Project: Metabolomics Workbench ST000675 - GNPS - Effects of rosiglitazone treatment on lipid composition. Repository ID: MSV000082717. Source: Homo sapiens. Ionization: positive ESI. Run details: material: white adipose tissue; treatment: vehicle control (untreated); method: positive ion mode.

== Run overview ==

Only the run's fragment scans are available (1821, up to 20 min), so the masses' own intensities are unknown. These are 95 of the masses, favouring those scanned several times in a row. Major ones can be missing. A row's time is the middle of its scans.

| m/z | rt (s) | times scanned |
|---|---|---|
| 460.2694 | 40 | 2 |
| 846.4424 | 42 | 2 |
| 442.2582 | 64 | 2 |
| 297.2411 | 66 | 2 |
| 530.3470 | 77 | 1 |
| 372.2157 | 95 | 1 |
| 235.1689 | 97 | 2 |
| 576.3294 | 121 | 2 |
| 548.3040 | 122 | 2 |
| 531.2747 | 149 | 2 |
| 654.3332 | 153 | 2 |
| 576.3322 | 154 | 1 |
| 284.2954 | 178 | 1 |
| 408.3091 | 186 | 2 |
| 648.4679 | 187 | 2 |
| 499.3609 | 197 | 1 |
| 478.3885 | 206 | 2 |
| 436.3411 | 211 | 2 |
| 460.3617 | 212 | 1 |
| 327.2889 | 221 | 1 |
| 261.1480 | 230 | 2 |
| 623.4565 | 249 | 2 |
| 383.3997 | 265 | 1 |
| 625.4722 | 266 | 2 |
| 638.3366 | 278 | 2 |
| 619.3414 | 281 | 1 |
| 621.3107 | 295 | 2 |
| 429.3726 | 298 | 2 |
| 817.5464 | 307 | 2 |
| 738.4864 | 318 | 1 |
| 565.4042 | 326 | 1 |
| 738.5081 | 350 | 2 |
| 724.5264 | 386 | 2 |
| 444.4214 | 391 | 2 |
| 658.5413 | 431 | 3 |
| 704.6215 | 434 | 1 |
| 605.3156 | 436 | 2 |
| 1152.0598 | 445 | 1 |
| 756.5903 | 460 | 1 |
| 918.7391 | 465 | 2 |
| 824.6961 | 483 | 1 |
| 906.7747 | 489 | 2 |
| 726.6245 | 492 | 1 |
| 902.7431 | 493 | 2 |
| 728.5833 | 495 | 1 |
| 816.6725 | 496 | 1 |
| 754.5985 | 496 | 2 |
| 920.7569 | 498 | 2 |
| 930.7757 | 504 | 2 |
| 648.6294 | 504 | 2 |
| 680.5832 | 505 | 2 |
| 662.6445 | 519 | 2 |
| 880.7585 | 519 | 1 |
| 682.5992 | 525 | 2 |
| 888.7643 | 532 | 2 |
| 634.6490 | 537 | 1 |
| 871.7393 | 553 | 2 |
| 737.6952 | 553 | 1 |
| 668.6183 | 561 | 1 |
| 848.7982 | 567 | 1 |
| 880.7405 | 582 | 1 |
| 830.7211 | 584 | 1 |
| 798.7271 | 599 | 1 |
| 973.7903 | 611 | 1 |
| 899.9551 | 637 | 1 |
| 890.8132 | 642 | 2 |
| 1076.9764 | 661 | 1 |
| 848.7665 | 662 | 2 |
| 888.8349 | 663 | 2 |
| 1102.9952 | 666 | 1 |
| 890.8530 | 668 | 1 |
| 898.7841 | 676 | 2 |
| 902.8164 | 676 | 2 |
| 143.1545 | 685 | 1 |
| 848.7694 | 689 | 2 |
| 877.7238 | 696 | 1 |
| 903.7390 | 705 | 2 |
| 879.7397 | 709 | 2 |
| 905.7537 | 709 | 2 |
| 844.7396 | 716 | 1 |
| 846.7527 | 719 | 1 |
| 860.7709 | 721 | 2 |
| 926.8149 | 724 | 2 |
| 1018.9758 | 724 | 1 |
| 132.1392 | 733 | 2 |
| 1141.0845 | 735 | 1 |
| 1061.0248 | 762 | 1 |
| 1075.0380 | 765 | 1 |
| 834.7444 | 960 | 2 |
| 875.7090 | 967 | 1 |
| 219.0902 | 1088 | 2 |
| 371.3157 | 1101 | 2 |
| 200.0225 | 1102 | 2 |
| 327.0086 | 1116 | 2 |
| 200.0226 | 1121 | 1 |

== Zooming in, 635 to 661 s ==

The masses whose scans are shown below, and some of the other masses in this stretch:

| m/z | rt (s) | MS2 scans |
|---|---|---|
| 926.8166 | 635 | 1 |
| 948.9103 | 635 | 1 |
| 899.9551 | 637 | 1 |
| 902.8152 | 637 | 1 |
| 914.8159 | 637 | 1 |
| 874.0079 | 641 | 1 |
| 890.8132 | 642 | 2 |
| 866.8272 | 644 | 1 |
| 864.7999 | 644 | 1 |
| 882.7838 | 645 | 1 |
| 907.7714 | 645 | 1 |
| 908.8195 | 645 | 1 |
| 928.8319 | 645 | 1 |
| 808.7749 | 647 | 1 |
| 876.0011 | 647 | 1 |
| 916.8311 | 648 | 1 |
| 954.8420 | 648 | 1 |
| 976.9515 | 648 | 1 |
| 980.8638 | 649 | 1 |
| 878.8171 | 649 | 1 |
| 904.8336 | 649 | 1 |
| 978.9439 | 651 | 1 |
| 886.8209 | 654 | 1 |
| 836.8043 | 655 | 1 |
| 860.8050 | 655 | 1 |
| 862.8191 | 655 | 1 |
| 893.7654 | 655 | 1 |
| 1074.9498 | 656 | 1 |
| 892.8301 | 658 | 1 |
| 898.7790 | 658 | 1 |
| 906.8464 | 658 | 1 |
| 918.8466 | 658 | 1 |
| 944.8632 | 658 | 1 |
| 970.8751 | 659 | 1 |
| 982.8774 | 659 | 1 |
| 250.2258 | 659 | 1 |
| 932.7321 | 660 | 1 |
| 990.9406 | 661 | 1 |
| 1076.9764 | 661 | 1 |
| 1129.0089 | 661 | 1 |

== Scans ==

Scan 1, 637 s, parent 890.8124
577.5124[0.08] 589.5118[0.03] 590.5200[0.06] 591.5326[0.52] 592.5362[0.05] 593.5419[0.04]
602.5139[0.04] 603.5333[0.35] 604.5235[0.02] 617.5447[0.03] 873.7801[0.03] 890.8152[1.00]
Best ion formula, uncertain: C56H106NO6+.

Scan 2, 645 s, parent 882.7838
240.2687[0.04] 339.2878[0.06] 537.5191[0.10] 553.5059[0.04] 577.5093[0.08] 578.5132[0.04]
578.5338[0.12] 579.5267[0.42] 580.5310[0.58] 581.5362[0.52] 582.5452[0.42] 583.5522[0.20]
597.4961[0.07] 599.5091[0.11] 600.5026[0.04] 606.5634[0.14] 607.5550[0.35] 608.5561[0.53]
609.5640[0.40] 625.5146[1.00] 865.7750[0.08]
Best ion formula, uncertain: C55H105NNaO5+. This ion alone may not settle the call.
Fragment ions: m/z 625.5146 C39H70NaO4+ | m/z 609.5640 C40H74NaO2+ | m/z 608.5561 C40H73NaO2+• | m/z 606.5634 C40H73NNaO+ | m/z 582.5452 C36H72NO4+ | m/z 339.2878 C19H40NaO3+ | m/z 240.2687 C16H34N+

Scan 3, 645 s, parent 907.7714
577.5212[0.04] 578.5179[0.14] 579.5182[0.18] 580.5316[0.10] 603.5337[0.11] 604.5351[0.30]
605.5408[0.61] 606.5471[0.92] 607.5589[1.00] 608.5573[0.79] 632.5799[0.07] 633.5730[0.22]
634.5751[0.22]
Best ion formula, uncertain: C57H104NaO6+. This ion alone may not settle the call.

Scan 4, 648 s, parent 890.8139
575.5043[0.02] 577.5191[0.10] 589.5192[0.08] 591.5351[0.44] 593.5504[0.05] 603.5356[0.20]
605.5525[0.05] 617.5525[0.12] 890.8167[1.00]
[M+NH4]+ of TG 53:2, C56H104O6 (rule-based lipid annotation).
Fragment ions: m/z 890.8167 C56H108NO6+ (precursor) | m/z 617.5525 C40H73O4+ | m/z 605.5525 C39H73O4+ | m/z 603.5356 C39H71O4+ | m/z 593.5504 C38H73O4+ | m/z 591.5351 C38H71O4+ | m/z 589.5192 C38H69O4+ | m/z 577.5191 C37H69O4+ | m/z 575.5043 C37H67O4+

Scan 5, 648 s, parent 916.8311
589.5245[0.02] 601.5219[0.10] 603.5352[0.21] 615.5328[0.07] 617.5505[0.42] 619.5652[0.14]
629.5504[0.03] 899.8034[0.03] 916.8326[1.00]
[M+NH4]+ of TG 55:3, C58H106O6 (rule-based lipid annotation).
Fragment ions: m/z 916.8326 C58H110NO6+ (precursor) | m/z 899.8034 C58H107O6+ (NH3 lost) | m/z 629.5504 C41H73O4+ | m/z 619.5652 C40H75O4+ | m/z 617.5505 C40H73O4+ | m/z 615.5328 C40H71O4+ | m/z 603.5352 C39H71O4+ | m/z 601.5219 C39H69O4+ | m/z 589.5245 C38H69O4+

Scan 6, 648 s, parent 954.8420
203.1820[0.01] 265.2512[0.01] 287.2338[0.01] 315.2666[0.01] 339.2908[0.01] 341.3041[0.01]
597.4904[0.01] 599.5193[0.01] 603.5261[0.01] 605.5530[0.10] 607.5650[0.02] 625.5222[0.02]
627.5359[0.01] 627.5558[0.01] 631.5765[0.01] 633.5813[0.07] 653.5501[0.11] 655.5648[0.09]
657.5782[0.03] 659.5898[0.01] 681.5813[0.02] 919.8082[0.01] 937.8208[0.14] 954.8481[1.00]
triacylglycerol; TG 58:5; C61H108O6; [M+NH4]+.
Fragment ions: m/z 954.8481 C61H112NO6+ (precursor) | m/z 937.8208 C61H109O6+ (NH3 lost) | m/z 919.8082 C61H107O5+ (H2O + NH3 lost) | m/z 681.5813 C45H77O4+ | m/z 655.5648 C43H75O4+ | m/z 653.5501 C43H73O4+ | m/z 633.5813 C41H77O4+ | m/z 627.5558 C38H75O6+ | m/z 627.5359 C41H71O4+ | m/z 625.5222 C41H69O4+ | m/z 607.5650 C39H75O4+ | m/z 605.5530 C39H73O4+ | m/z 597.4904 C39H65O4+ | m/z 341.3041 C21H41O3+ | m/z 339.2908 C21H39O3+

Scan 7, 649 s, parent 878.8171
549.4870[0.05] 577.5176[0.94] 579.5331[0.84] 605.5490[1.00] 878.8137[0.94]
[M+NH4]+ of TG 52:1, C55H104O6 (rule-based lipid annotation). Sum composition; the individual chains are not resolved.
Fragment ions: m/z 878.8137 C55H108NO6+ (precursor) | m/z 605.5490 C39H73O4+ | m/z 579.5331 C37H71O4+ | m/z 577.5176 C37H69O4+ | m/z 549.4870 C35H65O4+

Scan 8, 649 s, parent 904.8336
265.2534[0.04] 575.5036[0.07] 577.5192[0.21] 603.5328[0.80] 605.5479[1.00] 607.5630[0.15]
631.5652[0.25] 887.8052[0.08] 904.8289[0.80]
Lipid: TG 54:2 (C57H106O6, [M+NH4]+).
Fragment ions: m/z 904.8289 C57H110NO6+ (precursor) | m/z 887.8052 C57H107O6+ (NH3 lost) | m/z 631.5652 C41H75O4+ | m/z 603.5328 C39H71O4+ | m/z 577.5192 C37H69O4+ | m/z 575.5036 C37H67O4+ | m/z 265.2534 C18H33O+

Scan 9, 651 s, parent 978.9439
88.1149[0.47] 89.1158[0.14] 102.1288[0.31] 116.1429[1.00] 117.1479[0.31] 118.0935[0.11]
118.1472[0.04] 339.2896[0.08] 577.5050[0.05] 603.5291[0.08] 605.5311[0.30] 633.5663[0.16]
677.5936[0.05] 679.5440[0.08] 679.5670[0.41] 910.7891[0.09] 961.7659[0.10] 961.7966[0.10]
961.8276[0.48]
By mass alone: 116.1429 C7H18N+, 102.1288 C6H16N+.

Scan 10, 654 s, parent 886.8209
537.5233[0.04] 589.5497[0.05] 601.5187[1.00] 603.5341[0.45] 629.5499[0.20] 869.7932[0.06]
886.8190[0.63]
Likely formula C57H104O5 ([M+NH4]+, ion C57H108NO5+). Class: Glycerolipids.
Fragment ions: m/z 886.8190 C57H108NO5+ (precursor) | m/z 869.7932 C57H105O5+ (NH3 lost) | m/z 629.5499 C41H73O4+ | m/z 603.5341 C39H71O4+ | m/z 601.5187 C39H69O4+ | m/z 537.5233 C35H69O3+

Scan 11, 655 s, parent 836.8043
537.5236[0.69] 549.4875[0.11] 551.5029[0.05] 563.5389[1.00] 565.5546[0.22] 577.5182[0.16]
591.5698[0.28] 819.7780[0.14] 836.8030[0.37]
Best ion formula, uncertain: C53H106NO5+.
Fragment ions: m/z 836.8030 C53H106NO5+ (precursor) | m/z 819.7780 C53H103O5+ (NH3 lost) | m/z 591.5698 C39H75O3+ | m/z 565.5546 C37H73O3+ | m/z 563.5389 C37H71O3+ | m/z 551.5029 C35H67O4+ | m/z 537.5236 C35H69O3+

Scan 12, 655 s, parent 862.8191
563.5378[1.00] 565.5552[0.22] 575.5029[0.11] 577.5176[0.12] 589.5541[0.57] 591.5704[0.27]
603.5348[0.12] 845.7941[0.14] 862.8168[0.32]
Tentative: TG O-52:2 (C55H104O5, [M+NH4]+). Compound class: ether triacylglycerol.
Fragment ions: m/z 862.8168 C55H108NO5+ (precursor) | m/z 845.7941 C55H105O5+ (NH3 lost) | m/z 589.5541 C39H73O3+ | m/z 577.5176 C37H69O4+ | m/z 565.5552 C37H73O3+ | m/z 563.5378 C37H71O3+

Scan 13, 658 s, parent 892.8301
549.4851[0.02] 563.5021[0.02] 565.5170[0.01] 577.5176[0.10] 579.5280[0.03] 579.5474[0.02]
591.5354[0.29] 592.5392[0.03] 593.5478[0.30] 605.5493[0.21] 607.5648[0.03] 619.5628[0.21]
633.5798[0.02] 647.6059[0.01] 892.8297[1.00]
[M+NH4]+ of TG 53:1, C56H106O6 (rule-based lipid annotation).
Fragment ions: m/z 892.8297 C56H110NO6+ (precursor) | m/z 633.5798 C41H77O4+ | m/z 607.5648 C39H75O4+ | m/z 605.5493 C39H73O4+ | m/z 591.5354 C38H71O4+ | m/z 577.5176 C37H69O4+ | m/z 565.5170 C36H69O4+ | m/z 563.5021 C36H67O4+

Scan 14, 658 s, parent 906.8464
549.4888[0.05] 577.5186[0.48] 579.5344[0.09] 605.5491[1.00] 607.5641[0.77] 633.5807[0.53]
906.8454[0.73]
Lipid: TG 54:1 (C57H108O6, [M+NH4]+).
Fragment ions: m/z 906.8454 C57H112NO6+ (precursor) | m/z 633.5807 C41H77O4+ | m/z 607.5641 C39H75O4+ | m/z 605.5491 C39H73O4+ | m/z 579.5344 C37H71O4+ | m/z 577.5186 C37H69O4+ | m/z 549.4888 C35H65O4+

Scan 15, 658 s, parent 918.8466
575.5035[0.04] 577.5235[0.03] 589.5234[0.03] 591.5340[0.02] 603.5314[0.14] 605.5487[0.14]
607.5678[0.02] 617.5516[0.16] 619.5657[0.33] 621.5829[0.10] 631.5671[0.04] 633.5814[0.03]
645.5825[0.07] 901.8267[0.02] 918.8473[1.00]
Level 3: TG 55:2 | C58H108O6 | [M+NH4]+. Sum composition; the individual chains are not resolved.
Fragment ions: m/z 918.8473 C58H112NO6+ (precursor) | m/z 901.8267 C58H109O6+ (NH3 lost) | m/z 645.5825 C42H77O4+ | m/z 633.5814 C41H77O4+ | m/z 631.5671 C41H75O4+ | m/z 621.5829 C40H77O4+ | m/z 619.5657 C40H75O4+ | m/z 617.5516 C40H73O4+ | m/z 607.5678 C39H75O4+ | m/z 605.5487 C39H73O4+ | m/z 591.5340 C38H71O4+ | m/z 589.5234 C38H69O4+ | m/z 577.5235 C37H69O4+ | m/z 575.5035 C37H67O4+

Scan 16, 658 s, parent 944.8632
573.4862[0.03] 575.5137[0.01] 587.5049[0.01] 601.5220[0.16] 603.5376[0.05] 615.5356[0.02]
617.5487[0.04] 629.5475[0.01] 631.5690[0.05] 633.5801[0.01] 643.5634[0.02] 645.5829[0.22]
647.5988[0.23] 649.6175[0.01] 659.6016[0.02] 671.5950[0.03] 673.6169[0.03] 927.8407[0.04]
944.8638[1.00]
[M+NH4]+ of TG 57:3, C60H110O6 (rule-based lipid annotation).
Fragment ions: m/z 944.8638 C60H114NO6+ (precursor) | m/z 927.8407 C60H111O6+ (NH3 lost) | m/z 673.6169 C44H81O4+ | m/z 671.5950 C44H79O4+ | m/z 659.6016 C43H79O4+ | m/z 649.6175 C42H81O4+ | m/z 647.5988 C42H79O4+ | m/z 645.5829 C42H77O4+ | m/z 633.5801 C41H77O4+ | m/z 631.5690 C41H75O4+ | m/z 617.5487 C40H73O4+ | m/z 615.5356 C40H71O4+ | m/z 603.5376 C39H71O4+ | m/z 601.5220 C39H69O4+ | m/z 587.5049 C38H67O4+ | m/z 573.4862 C37H65O4+

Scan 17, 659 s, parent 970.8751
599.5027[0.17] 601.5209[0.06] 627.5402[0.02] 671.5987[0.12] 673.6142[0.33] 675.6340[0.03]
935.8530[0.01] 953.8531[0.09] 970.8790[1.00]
[M+NH4]+ of TG 59:4, C62H112O6 (rule-based lipid annotation).
Fragment ions: m/z 970.8790 C62H116NO6+ (precursor) | m/z 953.8531 C62H113O6+ (NH3 lost) | m/z 675.6340 C44H83O4+ | m/z 673.6142 C44H81O4+ | m/z 671.5987 C44H79O4+ | m/z 627.5402 C41H71O4+ | m/z 601.5209 C39H69O4+ | m/z 599.5027 C39H67O4+

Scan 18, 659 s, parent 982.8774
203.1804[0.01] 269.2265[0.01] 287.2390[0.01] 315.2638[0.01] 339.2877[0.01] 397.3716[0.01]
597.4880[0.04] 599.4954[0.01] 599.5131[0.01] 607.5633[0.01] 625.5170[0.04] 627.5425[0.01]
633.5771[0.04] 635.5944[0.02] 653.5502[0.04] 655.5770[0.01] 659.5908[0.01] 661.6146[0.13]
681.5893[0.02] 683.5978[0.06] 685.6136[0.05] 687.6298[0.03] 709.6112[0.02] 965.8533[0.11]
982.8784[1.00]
triacylglycerol; TG 60:5; C63H112O6; [M+NH4]+. Sum composition; the individual chains are not resolved.
Fragment ions: m/z 982.8784 C63H116NO6+ (precursor) | m/z 965.8533 C63H113O6+ (NH3 lost) | m/z 709.6112 C47H81O4+ | m/z 687.6298 C45H83O4+ | m/z 685.6136 C45H81O4+ | m/z 683.5978 C45H79O4+ | m/z 661.6146 C43H81O4+ | m/z 653.5502 C43H73O4+ | m/z 625.5170 C41H69O4+ | m/z 597.4880 C39H65O4+ | m/z 287.2390 C20H31O+ | m/z 269.2265 C20H29+ | m/z 203.1804 C15H23+

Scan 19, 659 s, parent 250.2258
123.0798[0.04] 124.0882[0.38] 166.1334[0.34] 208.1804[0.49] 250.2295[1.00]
Likely formula C15H27N3 ([M+H]+, ion C15H28N3+).
Fragment ions: m/z 250.2295 C15H28N3+ (precursor) | m/z 208.1804 C12H22N3+ (C3H6 lost) | m/z 166.1334 C9H16N3+ (C6H12 lost) | m/z 124.0882 C6H10N3+

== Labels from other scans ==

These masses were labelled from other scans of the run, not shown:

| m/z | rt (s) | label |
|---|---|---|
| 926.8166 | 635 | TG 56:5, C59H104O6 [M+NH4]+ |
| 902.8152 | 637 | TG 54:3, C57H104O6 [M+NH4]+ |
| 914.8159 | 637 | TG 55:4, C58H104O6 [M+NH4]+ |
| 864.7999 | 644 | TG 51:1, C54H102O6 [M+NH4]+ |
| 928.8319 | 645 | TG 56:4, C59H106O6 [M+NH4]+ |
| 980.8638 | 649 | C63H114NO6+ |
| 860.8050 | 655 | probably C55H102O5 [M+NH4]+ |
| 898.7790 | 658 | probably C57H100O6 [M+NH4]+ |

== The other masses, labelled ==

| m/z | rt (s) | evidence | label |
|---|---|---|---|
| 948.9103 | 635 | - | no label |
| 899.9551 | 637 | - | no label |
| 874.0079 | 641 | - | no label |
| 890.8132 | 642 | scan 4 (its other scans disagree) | TG 53:2, C56H104O6 [M+NH4]+ |
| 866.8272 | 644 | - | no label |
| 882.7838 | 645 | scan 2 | tentatively C55H105NNaO5+ |
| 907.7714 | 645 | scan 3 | tentatively C57H104NaO6+ |
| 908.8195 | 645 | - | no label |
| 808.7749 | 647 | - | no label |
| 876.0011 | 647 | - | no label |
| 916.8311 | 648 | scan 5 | TG 55:3, C58H106O6 [M+NH4]+ |
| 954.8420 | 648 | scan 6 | TG 58:5, C61H108O6 [M+NH4]+ |
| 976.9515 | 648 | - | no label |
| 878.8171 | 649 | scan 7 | TG 52:1, C55H104O6 [M+NH4]+ |
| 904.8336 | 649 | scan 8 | TG 54:2, C57H106O6 [M+NH4]+ |
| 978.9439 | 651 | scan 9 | no label |
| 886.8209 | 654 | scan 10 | probably C57H104O5 [M+NH4]+ |
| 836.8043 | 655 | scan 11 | tentatively C53H106NO5+ |
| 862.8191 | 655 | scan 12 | tentatively TG O-52:2 or an isomer, C55H104O5 [M+NH4]+ |
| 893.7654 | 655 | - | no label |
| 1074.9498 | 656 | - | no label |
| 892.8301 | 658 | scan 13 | TG 53:1, C56H106O6 [M+NH4]+ |
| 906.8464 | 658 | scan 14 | TG 54:1, C57H108O6 [M+NH4]+ |
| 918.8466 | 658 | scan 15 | TG 55:2, C58H108O6 [M+NH4]+ |
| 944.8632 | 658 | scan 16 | TG 57:3, C60H110O6 [M+NH4]+ |
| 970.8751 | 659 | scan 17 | TG 59:4, C62H112O6 [M+NH4]+ |
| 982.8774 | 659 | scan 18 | TG 60:5, C63H112O6 [M+NH4]+ |
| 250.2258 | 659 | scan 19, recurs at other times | probably C15H27N3 [M+H]+ (perhaps background, or a peak's tail) |
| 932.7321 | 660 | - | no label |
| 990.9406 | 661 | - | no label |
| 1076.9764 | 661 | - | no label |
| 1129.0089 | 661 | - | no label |